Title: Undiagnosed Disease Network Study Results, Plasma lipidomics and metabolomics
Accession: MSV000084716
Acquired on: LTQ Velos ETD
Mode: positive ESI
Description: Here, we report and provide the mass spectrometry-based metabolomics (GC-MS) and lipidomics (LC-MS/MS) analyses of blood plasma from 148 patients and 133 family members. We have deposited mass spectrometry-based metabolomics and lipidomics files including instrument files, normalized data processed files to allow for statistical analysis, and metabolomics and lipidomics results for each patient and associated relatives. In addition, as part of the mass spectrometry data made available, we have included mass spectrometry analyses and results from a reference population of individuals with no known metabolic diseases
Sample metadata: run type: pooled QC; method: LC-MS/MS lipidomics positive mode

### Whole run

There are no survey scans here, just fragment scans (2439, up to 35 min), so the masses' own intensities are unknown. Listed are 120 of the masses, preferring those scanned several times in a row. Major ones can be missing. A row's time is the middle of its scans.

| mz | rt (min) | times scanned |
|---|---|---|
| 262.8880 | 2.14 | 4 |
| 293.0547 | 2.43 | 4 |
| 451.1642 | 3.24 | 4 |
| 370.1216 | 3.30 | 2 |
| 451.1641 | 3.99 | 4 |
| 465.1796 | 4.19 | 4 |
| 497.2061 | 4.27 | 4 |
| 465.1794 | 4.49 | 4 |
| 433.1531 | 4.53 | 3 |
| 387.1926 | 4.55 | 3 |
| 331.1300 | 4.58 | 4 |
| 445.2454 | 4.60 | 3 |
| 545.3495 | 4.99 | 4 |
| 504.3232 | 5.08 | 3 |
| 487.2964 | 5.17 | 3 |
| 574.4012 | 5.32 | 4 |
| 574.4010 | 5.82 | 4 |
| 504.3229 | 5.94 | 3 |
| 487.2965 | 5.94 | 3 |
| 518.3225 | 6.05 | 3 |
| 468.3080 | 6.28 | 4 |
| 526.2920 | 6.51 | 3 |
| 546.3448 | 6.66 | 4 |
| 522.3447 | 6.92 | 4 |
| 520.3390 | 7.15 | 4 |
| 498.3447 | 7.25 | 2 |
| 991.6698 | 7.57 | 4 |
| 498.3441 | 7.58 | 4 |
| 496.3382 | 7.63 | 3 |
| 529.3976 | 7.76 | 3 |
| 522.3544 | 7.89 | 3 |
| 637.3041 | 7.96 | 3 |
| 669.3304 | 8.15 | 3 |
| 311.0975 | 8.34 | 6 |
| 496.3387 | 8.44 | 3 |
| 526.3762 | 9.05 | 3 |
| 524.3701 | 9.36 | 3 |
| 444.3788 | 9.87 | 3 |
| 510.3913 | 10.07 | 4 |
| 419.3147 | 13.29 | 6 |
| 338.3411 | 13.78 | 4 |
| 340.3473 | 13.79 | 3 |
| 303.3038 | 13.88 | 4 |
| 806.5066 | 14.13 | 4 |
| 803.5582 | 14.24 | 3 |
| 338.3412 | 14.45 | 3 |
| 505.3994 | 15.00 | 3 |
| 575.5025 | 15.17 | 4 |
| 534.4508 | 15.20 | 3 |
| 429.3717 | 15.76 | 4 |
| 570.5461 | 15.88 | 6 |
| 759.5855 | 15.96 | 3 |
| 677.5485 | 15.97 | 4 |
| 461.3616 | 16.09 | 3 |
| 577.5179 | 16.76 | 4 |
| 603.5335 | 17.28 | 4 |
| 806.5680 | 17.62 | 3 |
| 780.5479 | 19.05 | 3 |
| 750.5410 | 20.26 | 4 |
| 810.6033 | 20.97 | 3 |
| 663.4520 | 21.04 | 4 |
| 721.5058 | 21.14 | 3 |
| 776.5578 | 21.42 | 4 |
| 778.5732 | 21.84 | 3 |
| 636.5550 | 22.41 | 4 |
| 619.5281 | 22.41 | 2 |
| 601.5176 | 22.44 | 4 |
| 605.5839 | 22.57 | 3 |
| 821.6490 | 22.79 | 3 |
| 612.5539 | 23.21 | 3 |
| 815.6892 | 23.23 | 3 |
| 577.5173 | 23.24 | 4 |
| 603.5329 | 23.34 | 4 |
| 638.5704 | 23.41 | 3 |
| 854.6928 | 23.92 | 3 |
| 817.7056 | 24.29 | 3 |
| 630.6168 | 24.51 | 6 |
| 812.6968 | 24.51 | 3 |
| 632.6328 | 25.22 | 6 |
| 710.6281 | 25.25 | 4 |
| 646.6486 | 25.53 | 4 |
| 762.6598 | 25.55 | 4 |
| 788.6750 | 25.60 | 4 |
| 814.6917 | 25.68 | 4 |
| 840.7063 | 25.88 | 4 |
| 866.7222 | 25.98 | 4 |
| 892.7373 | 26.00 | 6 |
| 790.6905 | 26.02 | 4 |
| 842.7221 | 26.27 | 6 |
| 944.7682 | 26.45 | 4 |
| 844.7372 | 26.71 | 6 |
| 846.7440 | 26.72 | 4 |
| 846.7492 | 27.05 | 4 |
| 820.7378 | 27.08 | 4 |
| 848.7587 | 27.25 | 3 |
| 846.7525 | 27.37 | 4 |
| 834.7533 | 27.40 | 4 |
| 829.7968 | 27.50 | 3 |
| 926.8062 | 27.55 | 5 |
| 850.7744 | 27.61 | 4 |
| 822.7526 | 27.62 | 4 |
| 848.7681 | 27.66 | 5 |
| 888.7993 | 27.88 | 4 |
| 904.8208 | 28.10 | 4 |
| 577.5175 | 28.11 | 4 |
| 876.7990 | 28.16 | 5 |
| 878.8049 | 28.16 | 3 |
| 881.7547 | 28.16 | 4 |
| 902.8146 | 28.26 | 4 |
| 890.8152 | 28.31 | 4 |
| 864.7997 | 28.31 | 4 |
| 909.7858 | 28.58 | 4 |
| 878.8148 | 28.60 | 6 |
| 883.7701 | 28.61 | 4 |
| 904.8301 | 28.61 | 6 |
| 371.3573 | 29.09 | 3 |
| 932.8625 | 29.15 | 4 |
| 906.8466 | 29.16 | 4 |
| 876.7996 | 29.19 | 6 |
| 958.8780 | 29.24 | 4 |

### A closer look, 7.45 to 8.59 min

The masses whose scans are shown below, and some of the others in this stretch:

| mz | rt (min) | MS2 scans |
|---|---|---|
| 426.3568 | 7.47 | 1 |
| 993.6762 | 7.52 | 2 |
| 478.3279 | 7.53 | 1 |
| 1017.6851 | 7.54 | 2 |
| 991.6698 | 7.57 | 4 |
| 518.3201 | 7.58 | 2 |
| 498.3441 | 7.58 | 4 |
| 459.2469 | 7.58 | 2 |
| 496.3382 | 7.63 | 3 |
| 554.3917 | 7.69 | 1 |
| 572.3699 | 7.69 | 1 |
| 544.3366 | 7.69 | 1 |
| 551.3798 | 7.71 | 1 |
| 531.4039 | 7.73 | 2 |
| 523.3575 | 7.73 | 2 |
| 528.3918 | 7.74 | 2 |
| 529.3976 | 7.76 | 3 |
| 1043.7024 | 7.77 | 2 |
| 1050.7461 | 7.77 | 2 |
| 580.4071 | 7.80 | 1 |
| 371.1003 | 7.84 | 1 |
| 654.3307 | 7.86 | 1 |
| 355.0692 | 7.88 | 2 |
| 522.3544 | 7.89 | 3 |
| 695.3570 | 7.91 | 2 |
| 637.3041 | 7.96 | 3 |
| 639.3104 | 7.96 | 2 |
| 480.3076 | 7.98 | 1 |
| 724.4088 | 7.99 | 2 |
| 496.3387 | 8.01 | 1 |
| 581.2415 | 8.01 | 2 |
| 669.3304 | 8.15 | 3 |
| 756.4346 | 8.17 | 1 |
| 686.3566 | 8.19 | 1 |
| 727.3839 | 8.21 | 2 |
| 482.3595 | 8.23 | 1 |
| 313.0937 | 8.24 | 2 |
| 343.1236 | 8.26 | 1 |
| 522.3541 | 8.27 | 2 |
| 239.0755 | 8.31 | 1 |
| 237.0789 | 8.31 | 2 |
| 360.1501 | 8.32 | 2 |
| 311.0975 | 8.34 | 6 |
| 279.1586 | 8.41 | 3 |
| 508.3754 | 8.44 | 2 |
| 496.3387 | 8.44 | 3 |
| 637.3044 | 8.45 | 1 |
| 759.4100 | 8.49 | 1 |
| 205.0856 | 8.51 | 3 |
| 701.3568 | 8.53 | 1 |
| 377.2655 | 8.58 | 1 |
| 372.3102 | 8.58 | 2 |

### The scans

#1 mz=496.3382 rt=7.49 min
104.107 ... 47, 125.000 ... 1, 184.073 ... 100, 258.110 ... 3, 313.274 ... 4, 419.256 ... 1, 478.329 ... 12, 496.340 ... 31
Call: Level 3: LPC 16:0 | C24H50NO7P | [M+H]+.
Peak formulas, by exact mass: 496.340 C24H51NO7P+ precursor | 478.329 C24H49NO6P+ (H2O lost) | 184.073 C5H15NO4P+ | 104.107 C5H14NO+

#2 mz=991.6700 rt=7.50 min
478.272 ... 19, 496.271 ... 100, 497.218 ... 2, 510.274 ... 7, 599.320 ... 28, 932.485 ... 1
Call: Appears at about the same time as scan 1, and the two masses fit one molecule, C24H50NO7P, as [M+H]+ there and [2M+H]+ here. That would make the ion C48H101N2O14P2+.
Peak formulas, by exact mass: 510.274 C23H46NO7P2+ | 478.272 C26H41NO5P+

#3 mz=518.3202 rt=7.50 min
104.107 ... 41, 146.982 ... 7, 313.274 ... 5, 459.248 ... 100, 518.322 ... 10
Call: Comes out with scan 1, and together they fit one molecule, C24H50NO7P, as [M+H]+ there and [M+Na]+ here. Probably LPC 16:0, C24H50NO7P, as [M+Na]+. (p = 0.73).
Peak formulas, by exact mass: 518.322 C24H50NNaO7P+ precursor | 459.248 C21H41NaO7P+ (C3H9N lost) | 313.274 C19H37O3+ | 146.982 C2H5NaO4P+ | 104.107 C5H14NO+

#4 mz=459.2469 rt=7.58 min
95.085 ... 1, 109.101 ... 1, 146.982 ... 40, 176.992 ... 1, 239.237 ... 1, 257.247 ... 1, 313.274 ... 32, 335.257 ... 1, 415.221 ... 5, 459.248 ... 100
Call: [M+Na]+ of C21H41O7P; a weak lead is C=COP(=O)(O)OCC(O)COC(=O)CCCCCCCCCCCCCCC or something close to it. (p = 0.51). Likely class: Glycerophospholipids.
Ranked candidates for C21H41O7P [M+Na]+: C=COP(=O)(O)OCC(O)COC(=O)CCCCCCCCCCCCCCC (0.25) | CCCCCCCCCCCCCCCC(=O)OCC(O)COP1(=O)OCCO1 (in silico) (0.10) | not listed (0.65)
Peak formulas, by exact mass: 459.248 C21H41NaO7P+ precursor | 415.221 C19H37NaO6P+ (C2H4O lost) | 313.274 C19H37O3+ | 146.982 C2H5NaO4P+

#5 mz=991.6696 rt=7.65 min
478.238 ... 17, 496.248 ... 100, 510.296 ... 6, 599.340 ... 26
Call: Appears at about the same time as scan 1, and together they fit one molecule, C24H50NO7P, as [M+H]+ there and [2M+H]+ here. The ion is then C48H101N2O14P2+.

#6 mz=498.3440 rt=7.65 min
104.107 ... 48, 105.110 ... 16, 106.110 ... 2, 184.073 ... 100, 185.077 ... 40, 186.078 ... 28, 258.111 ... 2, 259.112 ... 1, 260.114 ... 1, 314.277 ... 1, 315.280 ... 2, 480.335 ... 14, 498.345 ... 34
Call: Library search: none. No formula scored well. Precursor loses H2O to 480.335. Fragments with one fitting formula: 104.107 C5H14NO+. Possible markers: 104.107 (choline).

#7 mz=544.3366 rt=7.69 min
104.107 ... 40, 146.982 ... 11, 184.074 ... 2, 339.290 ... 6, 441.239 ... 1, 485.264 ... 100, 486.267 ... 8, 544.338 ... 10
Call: LPC 18:1, C26H52NO7P, [M+Na]+ (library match). Belongs to lysophosphatidylcholine.
Peak formulas, by exact mass: 544.338 C26H52NNaO7P+ precursor | 485.264 C23H43NaO7P+ (C3H9N lost) | 441.239 C21H39NaO6P+ | 339.290 C21H39O3+ | 146.982 C2H5NaO4P+ | 104.107 C5H14NO+

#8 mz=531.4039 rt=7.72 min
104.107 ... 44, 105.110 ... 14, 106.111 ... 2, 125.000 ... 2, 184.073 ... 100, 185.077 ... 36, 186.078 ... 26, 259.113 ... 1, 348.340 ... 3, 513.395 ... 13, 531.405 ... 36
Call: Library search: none. No formula scored well. Precursor loses H2O to 513.395. Fragments with one fitting formula: 104.107 C5H14NO+. Possible markers: 104.107 (choline).

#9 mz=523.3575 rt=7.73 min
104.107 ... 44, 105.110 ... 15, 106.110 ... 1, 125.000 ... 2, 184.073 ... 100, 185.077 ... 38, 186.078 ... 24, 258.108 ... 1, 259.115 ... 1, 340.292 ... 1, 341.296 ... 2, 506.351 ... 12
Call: Ion formula C26H53NO7P+; adduct and structure open. (p = 0.98) Likely class: Glycerophospholipids. The selected precursor is its M+1 isotope peak.

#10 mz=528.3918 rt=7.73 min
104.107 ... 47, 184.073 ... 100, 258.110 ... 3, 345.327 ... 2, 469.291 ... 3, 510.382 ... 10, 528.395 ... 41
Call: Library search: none. Candidate ion formulas, none certain: C28H55N3O4P+, score 0.12; C29H55ClN3O3+, score 0.09. Precursor loses H2O to 510.382. Fragments with one fitting formula: 104.107 C5H14NO+. Possible markers: 104.107 (choline).

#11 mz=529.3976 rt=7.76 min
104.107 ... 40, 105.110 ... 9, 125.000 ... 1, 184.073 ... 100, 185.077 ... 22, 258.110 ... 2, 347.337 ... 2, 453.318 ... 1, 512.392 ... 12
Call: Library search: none. Candidate ion formulas, none certain: C25H58N2O7P+, score 0.15. Fragments with one fitting formula: 104.107 C5H14NO+. Possible markers: 104.107 (choline).

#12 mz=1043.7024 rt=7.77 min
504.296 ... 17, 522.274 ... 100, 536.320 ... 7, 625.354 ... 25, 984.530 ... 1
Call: Elutes with scan 7, and the two masses fit one molecule, C26H52NO7P, as [M+Na]+ there and [2M+H]+ here. That would make the ion C52H105N2O14P2+.

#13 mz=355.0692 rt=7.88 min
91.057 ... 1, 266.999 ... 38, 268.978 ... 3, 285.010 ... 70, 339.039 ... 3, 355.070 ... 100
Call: Likely siloxane background ion. (p = 0.95)

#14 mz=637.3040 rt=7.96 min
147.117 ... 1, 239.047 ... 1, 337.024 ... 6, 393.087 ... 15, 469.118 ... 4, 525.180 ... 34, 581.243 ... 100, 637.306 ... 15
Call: Best ion formula, uncertain: C33H51O8P2+. This ion alone may not settle the call. (p = 0.74).
Peak formulas, by exact mass: 637.306 C33H51O8P2+ precursor | 581.243 C29H43O8P2+ (C4H8 lost) | 525.180 C25H35O8P2+ | 393.087 C15H23O8P2+ | 337.024 C11H15O8P2+

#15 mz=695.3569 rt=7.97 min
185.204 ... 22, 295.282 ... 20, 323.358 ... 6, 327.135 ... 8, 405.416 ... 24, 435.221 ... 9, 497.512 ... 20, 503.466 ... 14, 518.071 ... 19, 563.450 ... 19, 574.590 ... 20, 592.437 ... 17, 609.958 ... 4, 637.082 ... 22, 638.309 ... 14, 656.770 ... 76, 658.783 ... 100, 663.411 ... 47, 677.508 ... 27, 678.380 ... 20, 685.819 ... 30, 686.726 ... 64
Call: Best ion formula, uncertain: C35H57N2O8P2+. This ion alone may not settle the call. Much of the strong signal is not assigned to this ion.

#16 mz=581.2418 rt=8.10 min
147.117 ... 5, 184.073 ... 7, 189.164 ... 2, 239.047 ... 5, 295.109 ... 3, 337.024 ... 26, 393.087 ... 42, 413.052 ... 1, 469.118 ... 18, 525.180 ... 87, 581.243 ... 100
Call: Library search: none. Candidate ion formulas, none certain: C29H43O8P2+, score 0.29. Precursor loses C4H8 to 525.180. Fragments with one fitting formula: 147.117 C11H15+.

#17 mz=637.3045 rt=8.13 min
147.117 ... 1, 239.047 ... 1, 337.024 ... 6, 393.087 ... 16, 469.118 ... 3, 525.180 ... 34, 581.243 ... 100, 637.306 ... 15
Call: Best ion formula, uncertain: C33H51O8P2+. This ion alone may not settle the call. (p = 0.73).
Peak formulas, by exact mass: 637.306 C33H51O8P2+ precursor | 581.243 C29H43O8P2+ (C4H8 lost) | 525.180 C25H35O8P2+ | 393.087 C15H23O8P2+ | 337.024 C11H15O8P2+

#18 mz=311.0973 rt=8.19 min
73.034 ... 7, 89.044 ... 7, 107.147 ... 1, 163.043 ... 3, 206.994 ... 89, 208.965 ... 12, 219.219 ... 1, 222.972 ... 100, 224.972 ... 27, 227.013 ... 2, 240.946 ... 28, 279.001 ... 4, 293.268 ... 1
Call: Likely siloxane background ion. A better scan would help confirm this. (p = 0.93)

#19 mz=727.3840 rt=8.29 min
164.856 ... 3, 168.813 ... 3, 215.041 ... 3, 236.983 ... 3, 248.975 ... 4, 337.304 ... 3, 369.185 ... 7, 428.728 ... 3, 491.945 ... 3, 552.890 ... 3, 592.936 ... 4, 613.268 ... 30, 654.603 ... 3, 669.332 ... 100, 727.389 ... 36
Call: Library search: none. No formula scored well.

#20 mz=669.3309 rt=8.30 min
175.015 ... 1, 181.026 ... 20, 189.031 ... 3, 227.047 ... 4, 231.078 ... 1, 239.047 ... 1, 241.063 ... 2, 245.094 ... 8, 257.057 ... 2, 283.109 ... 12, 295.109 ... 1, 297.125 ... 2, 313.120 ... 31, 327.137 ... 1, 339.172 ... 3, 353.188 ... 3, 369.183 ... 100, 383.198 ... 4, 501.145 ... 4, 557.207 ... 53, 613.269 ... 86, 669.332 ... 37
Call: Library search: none. Candidate ion formulas, none certain: C34H55O9P2+, score 0.17. Precursor loses C4H8 to 613.269.

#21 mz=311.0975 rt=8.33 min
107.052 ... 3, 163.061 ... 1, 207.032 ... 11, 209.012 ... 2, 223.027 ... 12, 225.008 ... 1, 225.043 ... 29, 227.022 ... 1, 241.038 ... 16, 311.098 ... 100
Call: Likely siloxane background ion. (p = 0.95)

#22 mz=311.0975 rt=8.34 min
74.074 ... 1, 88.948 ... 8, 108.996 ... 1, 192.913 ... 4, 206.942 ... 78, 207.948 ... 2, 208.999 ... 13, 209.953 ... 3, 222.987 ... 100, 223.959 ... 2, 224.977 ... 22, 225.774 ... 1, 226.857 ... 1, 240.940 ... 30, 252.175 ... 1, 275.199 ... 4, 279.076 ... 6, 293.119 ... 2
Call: Likely siloxane background ion. A better scan would help confirm this. (p = 0.93)

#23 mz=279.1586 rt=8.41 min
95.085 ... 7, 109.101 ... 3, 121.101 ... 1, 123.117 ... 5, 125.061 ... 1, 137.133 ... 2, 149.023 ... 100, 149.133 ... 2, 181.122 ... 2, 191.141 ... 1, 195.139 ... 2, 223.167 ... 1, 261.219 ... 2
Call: [M+H]+ of C16H22O4; a weak lead is Dibutyl phthalate, CCCCOC(=O)c1ccccc1C(=O)OCCCC or something close to it. (p = 0.51). Likely class: Benzene and substituted derivatives.
Peak formulas, by exact mass: 149.023 C8H5O3+ | 123.117 C9H15+ | 95.085 C7H11+

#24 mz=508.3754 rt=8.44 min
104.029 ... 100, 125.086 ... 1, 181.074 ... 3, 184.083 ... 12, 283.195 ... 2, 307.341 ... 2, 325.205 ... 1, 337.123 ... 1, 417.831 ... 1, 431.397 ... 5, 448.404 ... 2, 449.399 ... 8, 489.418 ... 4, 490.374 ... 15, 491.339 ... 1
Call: Best ion formula, uncertain: C26H55NO6P+. Much of the strong signal is not assigned to this ion.

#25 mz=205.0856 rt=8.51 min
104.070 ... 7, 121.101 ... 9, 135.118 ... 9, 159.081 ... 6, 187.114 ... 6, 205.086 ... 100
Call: Best ion formula, uncertain: C12H13O3+. A better scan would help confirm this.

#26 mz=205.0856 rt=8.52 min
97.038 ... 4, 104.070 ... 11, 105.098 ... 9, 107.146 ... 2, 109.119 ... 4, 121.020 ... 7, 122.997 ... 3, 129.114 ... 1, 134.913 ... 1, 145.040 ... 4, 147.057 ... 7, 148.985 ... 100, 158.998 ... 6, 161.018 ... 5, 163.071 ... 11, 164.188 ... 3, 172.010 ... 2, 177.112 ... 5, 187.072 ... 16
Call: Best ion formula, uncertain: C12H13O3+. A better scan would help confirm this. Much of the strong signal is not assigned to this ion.

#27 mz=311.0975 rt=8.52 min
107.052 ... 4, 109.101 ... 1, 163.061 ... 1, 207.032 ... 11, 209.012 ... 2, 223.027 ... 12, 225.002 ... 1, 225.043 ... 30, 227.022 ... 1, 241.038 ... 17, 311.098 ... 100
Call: Likely siloxane background ion. (p = 0.95)

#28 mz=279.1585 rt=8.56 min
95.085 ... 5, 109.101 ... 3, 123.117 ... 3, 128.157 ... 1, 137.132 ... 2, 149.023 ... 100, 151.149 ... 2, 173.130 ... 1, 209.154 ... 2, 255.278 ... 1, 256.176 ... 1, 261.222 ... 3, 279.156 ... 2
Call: [M+H]+ of C16H22O4; a weak lead is Dibutyl phthalate, CCCCOC(=O)c1ccccc1C(=O)OCCCC or something close to it. (p = 0.52). Likely class: Benzene and substituted derivatives.
Peak formulas, by exact mass: 149.023 C8H5O3+ | 95.085 C7H11+

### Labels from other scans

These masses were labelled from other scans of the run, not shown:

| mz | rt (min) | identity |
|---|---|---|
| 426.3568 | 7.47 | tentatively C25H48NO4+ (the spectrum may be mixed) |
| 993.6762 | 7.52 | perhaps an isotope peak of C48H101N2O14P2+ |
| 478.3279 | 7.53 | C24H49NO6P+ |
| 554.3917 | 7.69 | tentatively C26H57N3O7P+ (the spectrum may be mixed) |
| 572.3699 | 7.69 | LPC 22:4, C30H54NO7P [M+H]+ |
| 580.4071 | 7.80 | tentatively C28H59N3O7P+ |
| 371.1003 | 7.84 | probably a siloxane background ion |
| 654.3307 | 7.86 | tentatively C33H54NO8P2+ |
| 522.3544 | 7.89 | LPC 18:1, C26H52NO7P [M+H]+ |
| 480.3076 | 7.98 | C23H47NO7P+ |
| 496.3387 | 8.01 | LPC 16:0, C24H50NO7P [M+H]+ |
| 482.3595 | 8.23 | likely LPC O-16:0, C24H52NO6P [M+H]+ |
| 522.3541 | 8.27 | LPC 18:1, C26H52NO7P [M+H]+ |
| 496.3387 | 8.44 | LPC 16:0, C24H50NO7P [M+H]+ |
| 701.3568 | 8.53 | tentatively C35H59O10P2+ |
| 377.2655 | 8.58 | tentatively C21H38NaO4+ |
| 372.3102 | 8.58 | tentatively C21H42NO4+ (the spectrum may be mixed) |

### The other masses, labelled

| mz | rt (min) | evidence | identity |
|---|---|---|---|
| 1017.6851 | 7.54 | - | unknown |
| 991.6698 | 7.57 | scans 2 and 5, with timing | probably [2M+H]+ of the molecule that gives 496.3382 (LPC 16:0) |
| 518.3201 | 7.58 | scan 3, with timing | probably [M+Na]+ of the molecule that gives 496.3382 (LPC 16:0) |
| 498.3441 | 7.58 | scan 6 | unknown |
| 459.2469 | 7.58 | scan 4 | tentatively C=COP(=O)(O)OCC(O)COC(=O)CCCCCCCCCCCCCCC or an isomer, C21H41O7P [M+Na]+ |
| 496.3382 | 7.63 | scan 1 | LPC 16:0, C24H50NO7P [M+H]+ |
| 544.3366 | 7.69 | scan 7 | putatively LPC 18:1, C26H52NO7P [M+Na]+ |
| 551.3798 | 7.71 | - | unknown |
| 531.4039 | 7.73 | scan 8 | unknown |
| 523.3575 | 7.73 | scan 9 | perhaps an isotope peak of C26H53NO7P+ |
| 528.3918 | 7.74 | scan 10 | unknown |
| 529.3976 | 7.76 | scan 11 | unknown |
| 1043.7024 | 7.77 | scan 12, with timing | probably [2M+H]+ of the molecule that gives 544.3366 (putatively LPC 18:1) |
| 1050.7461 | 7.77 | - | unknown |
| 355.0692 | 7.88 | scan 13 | probably a siloxane background ion |
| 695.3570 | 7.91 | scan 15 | tentatively C35H57N2O8P2+ (the spectrum may be mixed) |
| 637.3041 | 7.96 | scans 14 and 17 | tentatively C33H51O8P2+ |
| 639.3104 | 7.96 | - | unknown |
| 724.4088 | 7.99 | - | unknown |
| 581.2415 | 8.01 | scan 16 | unknown |
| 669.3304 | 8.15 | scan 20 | unknown |
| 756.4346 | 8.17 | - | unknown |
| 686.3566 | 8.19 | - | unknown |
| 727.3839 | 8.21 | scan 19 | unknown |
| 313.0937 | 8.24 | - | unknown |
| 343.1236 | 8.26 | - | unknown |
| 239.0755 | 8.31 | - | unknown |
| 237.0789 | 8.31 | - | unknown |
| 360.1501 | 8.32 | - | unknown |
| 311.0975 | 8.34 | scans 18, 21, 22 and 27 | probably a siloxane background ion |
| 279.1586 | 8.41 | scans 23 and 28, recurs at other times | tentatively Dibutyl phthalate or an isomer, C16H22O4 [M+H]+, usually a lab contaminant (perhaps background, or a peak's tail) |
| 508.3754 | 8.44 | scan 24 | tentatively C26H55NO6P+ (the spectrum may be mixed) |
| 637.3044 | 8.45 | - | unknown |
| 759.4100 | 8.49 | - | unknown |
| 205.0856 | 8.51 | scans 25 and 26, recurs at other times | tentatively C12H13O3+ (perhaps background, or a peak's tail) |

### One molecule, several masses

- At 7.63 min, 3 masses probably come from one molecule, LPC 16:0 (C24H50NO7P): 496.3382 [M+H]+, 518.3201 [M+Na]+ and 991.6698 [2M+H]+.
- At 7.69 min, 2 masses probably come from one molecule, putatively LPC 18:1 (C26H52NO7P): 544.3366 [M+Na]+ and 1043.7024 [2M+H]+.